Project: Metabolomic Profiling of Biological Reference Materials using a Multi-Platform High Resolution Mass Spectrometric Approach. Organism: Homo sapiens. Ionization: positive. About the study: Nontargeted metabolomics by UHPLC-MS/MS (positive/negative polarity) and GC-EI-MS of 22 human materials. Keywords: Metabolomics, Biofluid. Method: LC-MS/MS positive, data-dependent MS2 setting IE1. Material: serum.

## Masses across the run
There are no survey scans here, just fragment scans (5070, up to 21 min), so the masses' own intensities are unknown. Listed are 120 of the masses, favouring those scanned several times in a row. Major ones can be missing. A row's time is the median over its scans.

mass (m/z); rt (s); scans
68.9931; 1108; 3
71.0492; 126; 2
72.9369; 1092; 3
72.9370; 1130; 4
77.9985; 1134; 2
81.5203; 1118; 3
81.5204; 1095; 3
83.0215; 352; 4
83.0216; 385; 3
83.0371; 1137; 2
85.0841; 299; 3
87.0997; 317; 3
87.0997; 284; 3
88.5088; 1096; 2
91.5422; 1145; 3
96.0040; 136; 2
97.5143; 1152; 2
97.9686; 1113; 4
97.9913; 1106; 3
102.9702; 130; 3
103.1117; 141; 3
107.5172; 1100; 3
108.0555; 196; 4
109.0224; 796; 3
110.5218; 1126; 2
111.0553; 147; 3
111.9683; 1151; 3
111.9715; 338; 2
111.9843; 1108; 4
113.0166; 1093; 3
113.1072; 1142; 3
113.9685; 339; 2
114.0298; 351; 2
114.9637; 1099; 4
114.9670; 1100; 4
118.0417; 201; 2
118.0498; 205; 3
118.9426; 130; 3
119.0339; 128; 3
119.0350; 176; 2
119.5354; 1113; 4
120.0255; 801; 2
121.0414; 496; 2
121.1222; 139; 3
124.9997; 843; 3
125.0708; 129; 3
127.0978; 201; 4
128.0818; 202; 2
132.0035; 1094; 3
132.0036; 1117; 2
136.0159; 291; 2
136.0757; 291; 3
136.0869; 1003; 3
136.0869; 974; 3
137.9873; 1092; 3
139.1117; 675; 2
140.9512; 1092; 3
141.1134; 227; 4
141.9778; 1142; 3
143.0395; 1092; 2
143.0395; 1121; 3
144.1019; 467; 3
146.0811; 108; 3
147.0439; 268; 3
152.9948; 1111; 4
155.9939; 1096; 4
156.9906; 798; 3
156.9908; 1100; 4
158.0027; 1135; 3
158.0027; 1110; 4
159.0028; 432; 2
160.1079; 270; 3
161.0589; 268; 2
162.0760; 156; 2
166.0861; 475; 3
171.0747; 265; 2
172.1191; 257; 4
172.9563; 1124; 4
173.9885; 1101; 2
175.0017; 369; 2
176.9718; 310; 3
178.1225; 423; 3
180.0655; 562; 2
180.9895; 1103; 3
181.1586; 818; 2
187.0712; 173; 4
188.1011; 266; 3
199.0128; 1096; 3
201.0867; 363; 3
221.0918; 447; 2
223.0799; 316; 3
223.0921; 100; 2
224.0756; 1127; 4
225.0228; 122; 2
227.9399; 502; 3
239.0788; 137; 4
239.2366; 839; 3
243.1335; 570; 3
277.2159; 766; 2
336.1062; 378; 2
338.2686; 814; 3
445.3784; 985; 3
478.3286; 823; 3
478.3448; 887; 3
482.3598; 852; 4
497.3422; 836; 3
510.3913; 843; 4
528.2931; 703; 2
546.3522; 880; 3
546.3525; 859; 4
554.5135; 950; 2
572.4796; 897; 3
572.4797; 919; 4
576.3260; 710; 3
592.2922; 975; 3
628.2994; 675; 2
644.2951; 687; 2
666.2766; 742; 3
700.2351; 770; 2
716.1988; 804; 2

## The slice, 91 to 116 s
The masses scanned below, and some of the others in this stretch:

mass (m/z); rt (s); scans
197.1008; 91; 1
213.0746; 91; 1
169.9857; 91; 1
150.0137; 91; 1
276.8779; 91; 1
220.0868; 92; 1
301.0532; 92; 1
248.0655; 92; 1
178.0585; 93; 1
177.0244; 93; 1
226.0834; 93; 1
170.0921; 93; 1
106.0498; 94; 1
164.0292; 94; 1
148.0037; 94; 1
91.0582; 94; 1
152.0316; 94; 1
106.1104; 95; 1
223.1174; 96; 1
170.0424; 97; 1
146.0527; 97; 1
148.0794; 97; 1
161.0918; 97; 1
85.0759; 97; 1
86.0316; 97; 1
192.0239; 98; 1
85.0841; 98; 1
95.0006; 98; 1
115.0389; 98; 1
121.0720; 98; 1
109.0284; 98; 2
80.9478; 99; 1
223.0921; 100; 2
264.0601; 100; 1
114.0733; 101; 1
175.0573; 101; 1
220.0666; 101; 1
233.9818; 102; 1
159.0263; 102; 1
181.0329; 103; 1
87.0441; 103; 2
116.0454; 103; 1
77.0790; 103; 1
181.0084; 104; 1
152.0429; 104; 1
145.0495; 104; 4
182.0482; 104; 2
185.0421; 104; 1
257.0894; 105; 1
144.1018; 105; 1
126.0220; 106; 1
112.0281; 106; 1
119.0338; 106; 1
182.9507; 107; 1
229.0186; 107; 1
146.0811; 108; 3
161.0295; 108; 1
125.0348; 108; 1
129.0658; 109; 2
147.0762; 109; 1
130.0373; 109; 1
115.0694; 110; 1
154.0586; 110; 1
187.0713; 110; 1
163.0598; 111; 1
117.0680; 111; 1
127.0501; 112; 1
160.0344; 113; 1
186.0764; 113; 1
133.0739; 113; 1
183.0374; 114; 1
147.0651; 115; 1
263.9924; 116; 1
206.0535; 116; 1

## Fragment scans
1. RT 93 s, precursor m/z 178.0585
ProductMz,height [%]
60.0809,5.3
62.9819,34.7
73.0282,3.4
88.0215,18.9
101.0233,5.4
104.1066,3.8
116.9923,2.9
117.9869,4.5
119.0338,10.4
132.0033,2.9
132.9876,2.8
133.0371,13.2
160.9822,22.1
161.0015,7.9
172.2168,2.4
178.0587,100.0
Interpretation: Composition C6H9N3NaO2+; not identified further.

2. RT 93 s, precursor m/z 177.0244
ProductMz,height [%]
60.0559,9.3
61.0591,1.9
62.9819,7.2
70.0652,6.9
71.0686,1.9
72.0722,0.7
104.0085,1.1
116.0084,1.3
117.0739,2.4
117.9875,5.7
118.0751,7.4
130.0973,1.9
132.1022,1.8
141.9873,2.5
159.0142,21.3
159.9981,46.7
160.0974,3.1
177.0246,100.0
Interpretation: Losses from the precursor: NH3 to 159.9981, H2O to 159.0142. Ranked ion formulas (unconfirmed): C4H6FN4OS+ 0.78. Top candidate: [M+H]+ of C4H5FN4OS. Assuming C4H6FN4OS+: fragment formulas: 159.9981 C4H3FN3OS+, 159.0142 C4H4FN4S+, 141.9873 C4HFN3S+.

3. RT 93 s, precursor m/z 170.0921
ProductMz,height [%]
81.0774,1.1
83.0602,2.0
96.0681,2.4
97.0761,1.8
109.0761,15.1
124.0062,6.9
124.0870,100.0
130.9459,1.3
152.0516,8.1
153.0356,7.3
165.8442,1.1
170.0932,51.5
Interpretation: Likely 1-Methyl-L-histidine, Cn1cnc(CC(N)C(=O)O)c1 (C7H11N3O2, [M+H]+). Likely class: Carboxylic acids and derivatives.
Annotated peaks: 170.0932: C7H12N3O2+ precursor; 124.0870: C6H10N3+ (CH2O2 lost); 109.0761: C6H9N2+ (CH3NO2 lost)
Structure candidates for C7H11N3O2 [M+H]+, most likely first: 0.78 1-Methyl-L-histidine, Cn1cnc(CC(N)C(=O)O)c1; 0.04 3-methylhistidine, Cn1cncc1CC(N)C(=O)O; 0.18 other

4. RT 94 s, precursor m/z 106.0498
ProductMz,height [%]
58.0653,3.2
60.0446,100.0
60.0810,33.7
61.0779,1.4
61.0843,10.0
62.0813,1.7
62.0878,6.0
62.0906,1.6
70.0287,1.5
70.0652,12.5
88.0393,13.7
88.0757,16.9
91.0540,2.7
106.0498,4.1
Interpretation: [M+H]+ of C3H7NO3; best candidate, uncertain: SERINE, NC(CO)C(=O)O. Likely class: Carboxylic acids and derivatives.
Annotated peaks: 106.0498: C3H8NO3+ precursor; 88.0393: C3H6NO2+ (H2O lost); 60.0446: C2H6NO+ (CH2O2 lost)
Structure candidates for C3H7NO3 [M+H]+, most likely first: 0.67 SERINE, NC(CO)C(=O)O; 0.33 other

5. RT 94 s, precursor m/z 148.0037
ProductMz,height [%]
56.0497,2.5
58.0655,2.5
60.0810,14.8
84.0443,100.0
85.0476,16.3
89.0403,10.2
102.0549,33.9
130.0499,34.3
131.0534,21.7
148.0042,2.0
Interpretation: Composition C2H7NNaO3S+; not identified further. This scan alone may not settle the call.

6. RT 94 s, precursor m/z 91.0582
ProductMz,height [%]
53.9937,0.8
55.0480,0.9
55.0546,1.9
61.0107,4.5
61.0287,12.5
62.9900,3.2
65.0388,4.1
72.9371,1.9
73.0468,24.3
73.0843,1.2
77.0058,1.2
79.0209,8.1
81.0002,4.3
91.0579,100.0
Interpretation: Likely siloxane background ion. This scan alone may not settle the call.

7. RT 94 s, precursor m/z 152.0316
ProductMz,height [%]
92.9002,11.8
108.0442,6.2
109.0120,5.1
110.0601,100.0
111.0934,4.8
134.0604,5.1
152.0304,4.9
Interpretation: Composition C5H7NNaO3+; not identified further. Another ion of the same compound would help confirm this.

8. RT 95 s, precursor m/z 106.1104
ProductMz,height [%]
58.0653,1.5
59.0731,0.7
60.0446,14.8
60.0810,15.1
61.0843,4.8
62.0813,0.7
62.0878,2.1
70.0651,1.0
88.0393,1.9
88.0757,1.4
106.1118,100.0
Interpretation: Fragments with one fitting formula: 60.0810 C3H10N+.

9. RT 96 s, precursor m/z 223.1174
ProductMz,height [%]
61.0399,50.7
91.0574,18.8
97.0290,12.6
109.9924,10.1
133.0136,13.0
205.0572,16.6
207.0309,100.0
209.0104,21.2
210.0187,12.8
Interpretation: Likely siloxane background ion. This scan alone may not settle the call.

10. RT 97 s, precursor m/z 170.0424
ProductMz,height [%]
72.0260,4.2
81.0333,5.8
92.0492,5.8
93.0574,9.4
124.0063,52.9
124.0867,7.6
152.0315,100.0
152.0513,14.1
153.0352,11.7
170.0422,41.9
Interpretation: C5H9NO4, seen as [M+Na]+; assigned to glutamic acid, NC(CCC(=O)O)C(=O)O. Likely class: Carboxylic acids and derivatives.
Annotated peaks: 170.0422: C5H9NNaO4+ precursor; 152.0315: C5H7NNaO3+ (H2O lost); 81.0333: C5H5O+
Structure candidates for C5H9NO4 [M+Na]+, most likely first: 0.91 glutamic acid, NC(CCC(=O)O)C(=O)O; 0.09 other

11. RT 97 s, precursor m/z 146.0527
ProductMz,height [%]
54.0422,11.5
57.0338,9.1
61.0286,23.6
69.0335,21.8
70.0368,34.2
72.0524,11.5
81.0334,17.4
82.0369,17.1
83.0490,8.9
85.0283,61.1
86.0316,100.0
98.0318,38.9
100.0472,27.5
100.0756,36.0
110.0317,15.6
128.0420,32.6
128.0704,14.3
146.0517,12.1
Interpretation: Composition C6H9O4+; not identified further. The selected precursor is its M+1 isotope peak.

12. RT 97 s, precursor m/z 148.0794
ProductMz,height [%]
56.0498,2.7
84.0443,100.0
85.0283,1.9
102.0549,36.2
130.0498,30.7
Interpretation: Likely Glutamine, NC(=O)CCC(N)C(=O)O (C5H10N2O3, [M+H]+). The selected precursor is its M+1 isotope peak.

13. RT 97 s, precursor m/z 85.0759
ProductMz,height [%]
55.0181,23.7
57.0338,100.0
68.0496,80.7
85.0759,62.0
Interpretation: Ion C4H9N2+, likely [M+H]+ of C4H8N2; structure open.

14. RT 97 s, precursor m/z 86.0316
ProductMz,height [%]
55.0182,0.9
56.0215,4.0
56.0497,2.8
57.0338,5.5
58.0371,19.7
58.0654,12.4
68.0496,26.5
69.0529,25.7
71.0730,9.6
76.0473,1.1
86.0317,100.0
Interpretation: Composition C4H5O2+; not identified further. The selected precursor is its M+1 isotope peak.

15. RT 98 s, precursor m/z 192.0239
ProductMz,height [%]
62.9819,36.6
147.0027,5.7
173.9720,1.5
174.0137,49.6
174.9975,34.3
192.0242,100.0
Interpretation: Comes out with scan 10, and the two masses fit one molecule, C5H9NO4, as [M+Na]+ there and [M+2Na-H]+ here. Going by this scan only: Losses from the precursor: NH3 to 174.9975, H2O to 174.0137, CH3NO to 147.0027, C5H7NO3 to 62.9819.

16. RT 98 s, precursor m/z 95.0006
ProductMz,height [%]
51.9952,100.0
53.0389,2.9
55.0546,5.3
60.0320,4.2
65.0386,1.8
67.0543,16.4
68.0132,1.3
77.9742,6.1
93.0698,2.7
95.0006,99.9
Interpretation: Tentatively chlorourea, NC(=O)NCl or a related isomer (CH3ClN2O, [M+H]+). Likely class: Carboxylic acids and derivatives.
Annotated peaks: 95.0006: CH4ClN2O+ precursor; 77.9742: CHClNO+ (NH3 lost)
Structure candidates for CH3ClN2O [M+H]+, most likely first: 0.45 chlorourea, NC(=O)NCl; 0.55 other

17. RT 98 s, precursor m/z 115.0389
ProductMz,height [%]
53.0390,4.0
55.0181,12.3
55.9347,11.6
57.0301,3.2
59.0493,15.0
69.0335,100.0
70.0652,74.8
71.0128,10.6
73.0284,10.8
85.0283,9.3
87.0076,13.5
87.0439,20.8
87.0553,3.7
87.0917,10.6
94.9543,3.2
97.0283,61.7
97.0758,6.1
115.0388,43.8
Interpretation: Losses from the precursor: H2O to 97.0283, CO to 87.0439, C2H4 to 87.0076, CH2O2 to 69.0335. Fragments with one fitting formula: 97.0283 C5H5O2+, 87.0439 C4H7O2+, 87.0076 C3H3O3+, 85.0283 C4H5O2+, 73.0284 C3H5O2+, 71.0128 C3H3O2+, 69.0335 C4H5O+, 59.0493 C3H7O+, 55.0181 C3H3O+.

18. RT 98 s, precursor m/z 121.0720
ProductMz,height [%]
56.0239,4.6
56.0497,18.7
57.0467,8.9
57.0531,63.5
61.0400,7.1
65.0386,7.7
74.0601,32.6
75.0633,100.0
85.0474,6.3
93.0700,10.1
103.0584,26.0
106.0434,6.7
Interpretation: Best ion formula, uncertain: C2H9N4O2+. Another ion of the same compound would help confirm this.

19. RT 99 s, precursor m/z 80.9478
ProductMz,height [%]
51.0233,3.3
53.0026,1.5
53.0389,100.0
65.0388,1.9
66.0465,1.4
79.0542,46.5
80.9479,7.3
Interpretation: Unassigned.

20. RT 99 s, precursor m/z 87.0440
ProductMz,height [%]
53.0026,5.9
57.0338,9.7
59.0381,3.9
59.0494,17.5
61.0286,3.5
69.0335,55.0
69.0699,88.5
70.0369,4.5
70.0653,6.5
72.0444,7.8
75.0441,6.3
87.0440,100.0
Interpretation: Ion C4H7O2+, likely [M+H]+ of C4H6O2; structure open.

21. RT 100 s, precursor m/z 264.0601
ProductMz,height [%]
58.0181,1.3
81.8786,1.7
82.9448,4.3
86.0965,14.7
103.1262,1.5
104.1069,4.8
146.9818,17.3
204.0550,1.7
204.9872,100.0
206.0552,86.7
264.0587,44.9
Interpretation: Best ion formula, uncertain: C7H16NNaO6P+. Another ion of the same compound would help confirm this.
Annotated peaks: 264.0587: C7H16NNaO6P+ precursor; 206.0552: C5H14NNaO4P+ (C2H2O2 lost); 204.9872: C4H7NaO6P+ (C3H9N lost); 146.9818: C2H5NaO4P+ (C5H11NO2 lost); 104.1069: C5H14NO+ (C2H2NaO5P lost); 86.0965: C5H12N+ (C2H4NaO6P lost)

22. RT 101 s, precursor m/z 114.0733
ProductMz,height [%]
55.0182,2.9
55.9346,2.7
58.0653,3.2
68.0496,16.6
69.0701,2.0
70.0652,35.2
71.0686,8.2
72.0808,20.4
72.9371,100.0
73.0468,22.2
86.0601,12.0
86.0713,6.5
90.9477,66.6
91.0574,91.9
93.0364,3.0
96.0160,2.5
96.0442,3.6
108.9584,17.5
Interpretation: Not annotated.

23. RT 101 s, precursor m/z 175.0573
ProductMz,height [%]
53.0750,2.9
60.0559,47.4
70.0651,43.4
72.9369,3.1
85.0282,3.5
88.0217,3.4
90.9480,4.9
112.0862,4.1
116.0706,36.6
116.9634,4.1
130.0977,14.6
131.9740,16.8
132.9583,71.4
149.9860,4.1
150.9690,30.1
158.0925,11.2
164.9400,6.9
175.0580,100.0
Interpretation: Fragments with one fitting formula: 70.0651 C4H8N+.

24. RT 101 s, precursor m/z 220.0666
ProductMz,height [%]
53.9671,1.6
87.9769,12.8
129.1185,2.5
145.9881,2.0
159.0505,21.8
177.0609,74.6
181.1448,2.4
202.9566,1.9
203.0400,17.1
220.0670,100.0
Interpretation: Losses from the precursor: NH3 to 203.0400, HNCO to 177.0609.

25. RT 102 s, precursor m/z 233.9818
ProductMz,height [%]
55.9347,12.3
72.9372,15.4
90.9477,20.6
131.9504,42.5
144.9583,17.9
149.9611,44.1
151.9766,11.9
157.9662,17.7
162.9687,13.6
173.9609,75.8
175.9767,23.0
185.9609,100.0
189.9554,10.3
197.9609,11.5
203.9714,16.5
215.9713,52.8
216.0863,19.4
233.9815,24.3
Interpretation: Likely inorganic or metal-containing ion.

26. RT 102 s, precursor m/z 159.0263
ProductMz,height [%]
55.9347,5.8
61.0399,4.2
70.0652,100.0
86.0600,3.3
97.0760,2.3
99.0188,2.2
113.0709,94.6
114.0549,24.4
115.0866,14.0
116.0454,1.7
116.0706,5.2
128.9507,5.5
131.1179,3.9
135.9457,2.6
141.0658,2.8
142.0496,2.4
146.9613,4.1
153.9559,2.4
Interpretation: Unknown.

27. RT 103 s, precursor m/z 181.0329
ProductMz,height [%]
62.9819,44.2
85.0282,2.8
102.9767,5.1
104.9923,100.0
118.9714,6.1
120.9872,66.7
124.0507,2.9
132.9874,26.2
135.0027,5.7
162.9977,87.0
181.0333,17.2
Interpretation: Best ion formula, uncertain: C4H6N4NaO3+. Another ion of the same compound would help confirm this.

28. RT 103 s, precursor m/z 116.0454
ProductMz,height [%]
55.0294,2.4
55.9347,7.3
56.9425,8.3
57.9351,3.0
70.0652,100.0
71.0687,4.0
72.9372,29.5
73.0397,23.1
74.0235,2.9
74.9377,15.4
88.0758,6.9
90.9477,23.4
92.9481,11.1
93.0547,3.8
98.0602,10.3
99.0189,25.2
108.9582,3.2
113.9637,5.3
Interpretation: Ion C3H6N3O2+, likely [M+H]+ of C3H5N3O2; structure open. Some main peaks are unassigned, so the spectrum may be mixed.

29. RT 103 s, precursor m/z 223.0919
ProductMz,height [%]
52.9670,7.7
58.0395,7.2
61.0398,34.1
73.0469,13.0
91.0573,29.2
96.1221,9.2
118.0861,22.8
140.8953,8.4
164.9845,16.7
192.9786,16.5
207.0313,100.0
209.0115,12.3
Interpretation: Composition C7H15N2O6+; not identified further.

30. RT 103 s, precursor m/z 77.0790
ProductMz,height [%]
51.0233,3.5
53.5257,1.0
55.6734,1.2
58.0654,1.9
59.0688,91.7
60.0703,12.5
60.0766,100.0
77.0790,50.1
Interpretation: Composition C3H10NO+; not identified further. The selected precursor is its M+1 isotope peak.

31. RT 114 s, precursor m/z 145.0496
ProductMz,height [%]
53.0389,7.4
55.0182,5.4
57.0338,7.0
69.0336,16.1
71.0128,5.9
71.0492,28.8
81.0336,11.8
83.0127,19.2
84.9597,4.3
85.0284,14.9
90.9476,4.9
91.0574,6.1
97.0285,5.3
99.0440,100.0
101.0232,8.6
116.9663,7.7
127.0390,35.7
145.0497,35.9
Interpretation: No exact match. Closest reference: Monomethyl glutaric acid, COC(=O)CCCC(=O)O ([M+H-H2O]+ 129.0546), shifted by +15.9949 (+O). That gives C6H9O4+. The formula is firmer than the structure.
Annotated peaks: 145.0497: C6H9O4+ precursor; 127.0390: C6H7O3+ (H2O lost); 101.0232: C4H5O3+ (C2H4O lost); 99.0440: C5H7O2+ (CH2O2 lost); 97.0285: C5H5O2+ (CH4O2 lost); 85.0284: C4H5O2+ (C2H4O2 lost); 81.0336: C5H5O+ (CH2O2 + H2O lost); 71.0492: C4H7O+ (C2H2O3 lost); 71.0128: C3H3O2+ (C3H6O2 lost); 69.0336: C4H5O+ (C2H4O3 lost); 57.0338: C3H5O+ (C3H4O3 lost); 55.0182: C3H3O+ (C3H6O3 lost); 53.0389: C4H5+ (C2H4O4 lost)

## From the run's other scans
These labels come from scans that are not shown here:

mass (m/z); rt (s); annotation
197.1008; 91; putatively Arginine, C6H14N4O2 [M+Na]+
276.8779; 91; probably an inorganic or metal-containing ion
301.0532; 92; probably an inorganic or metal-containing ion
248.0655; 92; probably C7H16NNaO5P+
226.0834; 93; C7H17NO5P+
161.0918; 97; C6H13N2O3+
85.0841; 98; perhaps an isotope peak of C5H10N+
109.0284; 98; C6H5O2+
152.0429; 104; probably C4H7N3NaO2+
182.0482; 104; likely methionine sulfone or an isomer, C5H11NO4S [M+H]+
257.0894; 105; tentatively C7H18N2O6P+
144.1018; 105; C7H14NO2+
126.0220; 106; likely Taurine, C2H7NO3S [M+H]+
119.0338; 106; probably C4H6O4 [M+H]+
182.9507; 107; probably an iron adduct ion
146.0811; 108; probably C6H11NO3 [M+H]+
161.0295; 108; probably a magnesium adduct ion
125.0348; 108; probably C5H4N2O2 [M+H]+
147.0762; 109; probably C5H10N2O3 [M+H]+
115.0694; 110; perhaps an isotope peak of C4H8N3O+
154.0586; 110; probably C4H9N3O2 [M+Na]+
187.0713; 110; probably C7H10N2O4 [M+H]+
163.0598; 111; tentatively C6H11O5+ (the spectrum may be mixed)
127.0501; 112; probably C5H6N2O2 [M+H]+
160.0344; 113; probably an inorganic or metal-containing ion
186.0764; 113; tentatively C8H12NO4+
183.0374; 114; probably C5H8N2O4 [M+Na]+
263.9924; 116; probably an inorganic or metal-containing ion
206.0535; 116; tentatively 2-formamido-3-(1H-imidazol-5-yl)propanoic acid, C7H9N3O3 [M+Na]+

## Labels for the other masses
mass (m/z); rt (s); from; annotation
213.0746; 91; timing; probably [M+K]+ of the molecule that gives 197.1008 (putatively Arginine)
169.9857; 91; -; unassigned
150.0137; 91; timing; probably [M+2Na-H]+ of the molecule that gives 106.0498 (tentatively SERINE)
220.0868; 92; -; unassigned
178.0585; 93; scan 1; probably C6H9N3NaO2+
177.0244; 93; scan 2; unassigned
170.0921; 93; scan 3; likely 1-Methyl-L-histidine, C7H11N3O2 [M+H]+
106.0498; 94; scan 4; tentatively SERINE, C3H7NO3 [M+H]+
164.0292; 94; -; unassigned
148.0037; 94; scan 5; probably C2H7NNaO3S+
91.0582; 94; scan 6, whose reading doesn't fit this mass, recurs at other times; unassigned (perhaps background, or a peak's tail)
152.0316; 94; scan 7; probably C5H7NNaO3+
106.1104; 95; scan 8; unassigned
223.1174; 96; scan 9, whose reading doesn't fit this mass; unassigned
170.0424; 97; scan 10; glutamic acid, C5H9NO4 [M+Na]+
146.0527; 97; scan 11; perhaps an isotope peak of C6H9O4+
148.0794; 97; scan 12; perhaps an isotope peak of C5H11N2O3+
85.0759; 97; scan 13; probably C4H8N2 [M+H]+
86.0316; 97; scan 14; perhaps an isotope peak of C4H5O2+
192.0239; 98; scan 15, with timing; probably [M+2Na-H]+ of the molecule that gives 170.0424 (glutamic acid)
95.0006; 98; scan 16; tentatively chlorourea or an isomer, CH3ClN2O [M+H]+
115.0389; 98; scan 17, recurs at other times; unassigned (perhaps background, or a peak's tail)
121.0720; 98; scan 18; tentatively C2H9N4O2+
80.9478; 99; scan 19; unassigned
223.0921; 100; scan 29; probably C7H15N2O6+
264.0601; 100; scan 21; tentatively C7H16NNaO6P+
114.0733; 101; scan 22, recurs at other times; unassigned (perhaps background, or a peak's tail)
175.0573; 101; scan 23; unassigned
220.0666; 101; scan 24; unassigned
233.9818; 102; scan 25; probably an inorganic or metal-containing ion
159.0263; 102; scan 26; unassigned
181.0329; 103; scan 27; tentatively C4H6N4NaO3+
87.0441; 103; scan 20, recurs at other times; probably C4H6O2 [M+H]+ (perhaps background, or a peak's tail)
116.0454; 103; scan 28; probably C3H5N3O2 [M+H]+ (the spectrum may be mixed)
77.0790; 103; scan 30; perhaps an isotope peak of C3H10NO+
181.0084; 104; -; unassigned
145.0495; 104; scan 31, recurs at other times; C6H9O4+ (perhaps background, or a peak's tail)
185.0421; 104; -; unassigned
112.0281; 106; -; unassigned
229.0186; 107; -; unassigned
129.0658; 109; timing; probably [M+H-H2O]+ of the molecule that gives 147.0762 (C5H10N2O3)
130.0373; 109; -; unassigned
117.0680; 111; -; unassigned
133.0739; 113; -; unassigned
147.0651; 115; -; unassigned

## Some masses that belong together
- At 91 s, 2 masses probably come from one molecule, putatively Arginine (C6H14N4O2): 197.1008 [M+Na]+ and 213.0746 [M+K]+.
- At 94 s, 2 masses probably come from one molecule, tentatively SERINE (C3H7NO3): 106.0498 [M+H]+ and 150.0137 [M+2Na-H]+.
- At 97 s, 2 masses probably come from one molecule, glutamic acid (C5H9NO4): 170.0424 [M+Na]+ and 192.0239 [M+2Na-H]+.
- At 109 s, 2 masses probably come from one molecule, C5H10N2O3: 147.0762 [M+H]+ and 129.0658 [M+H-H2O]+.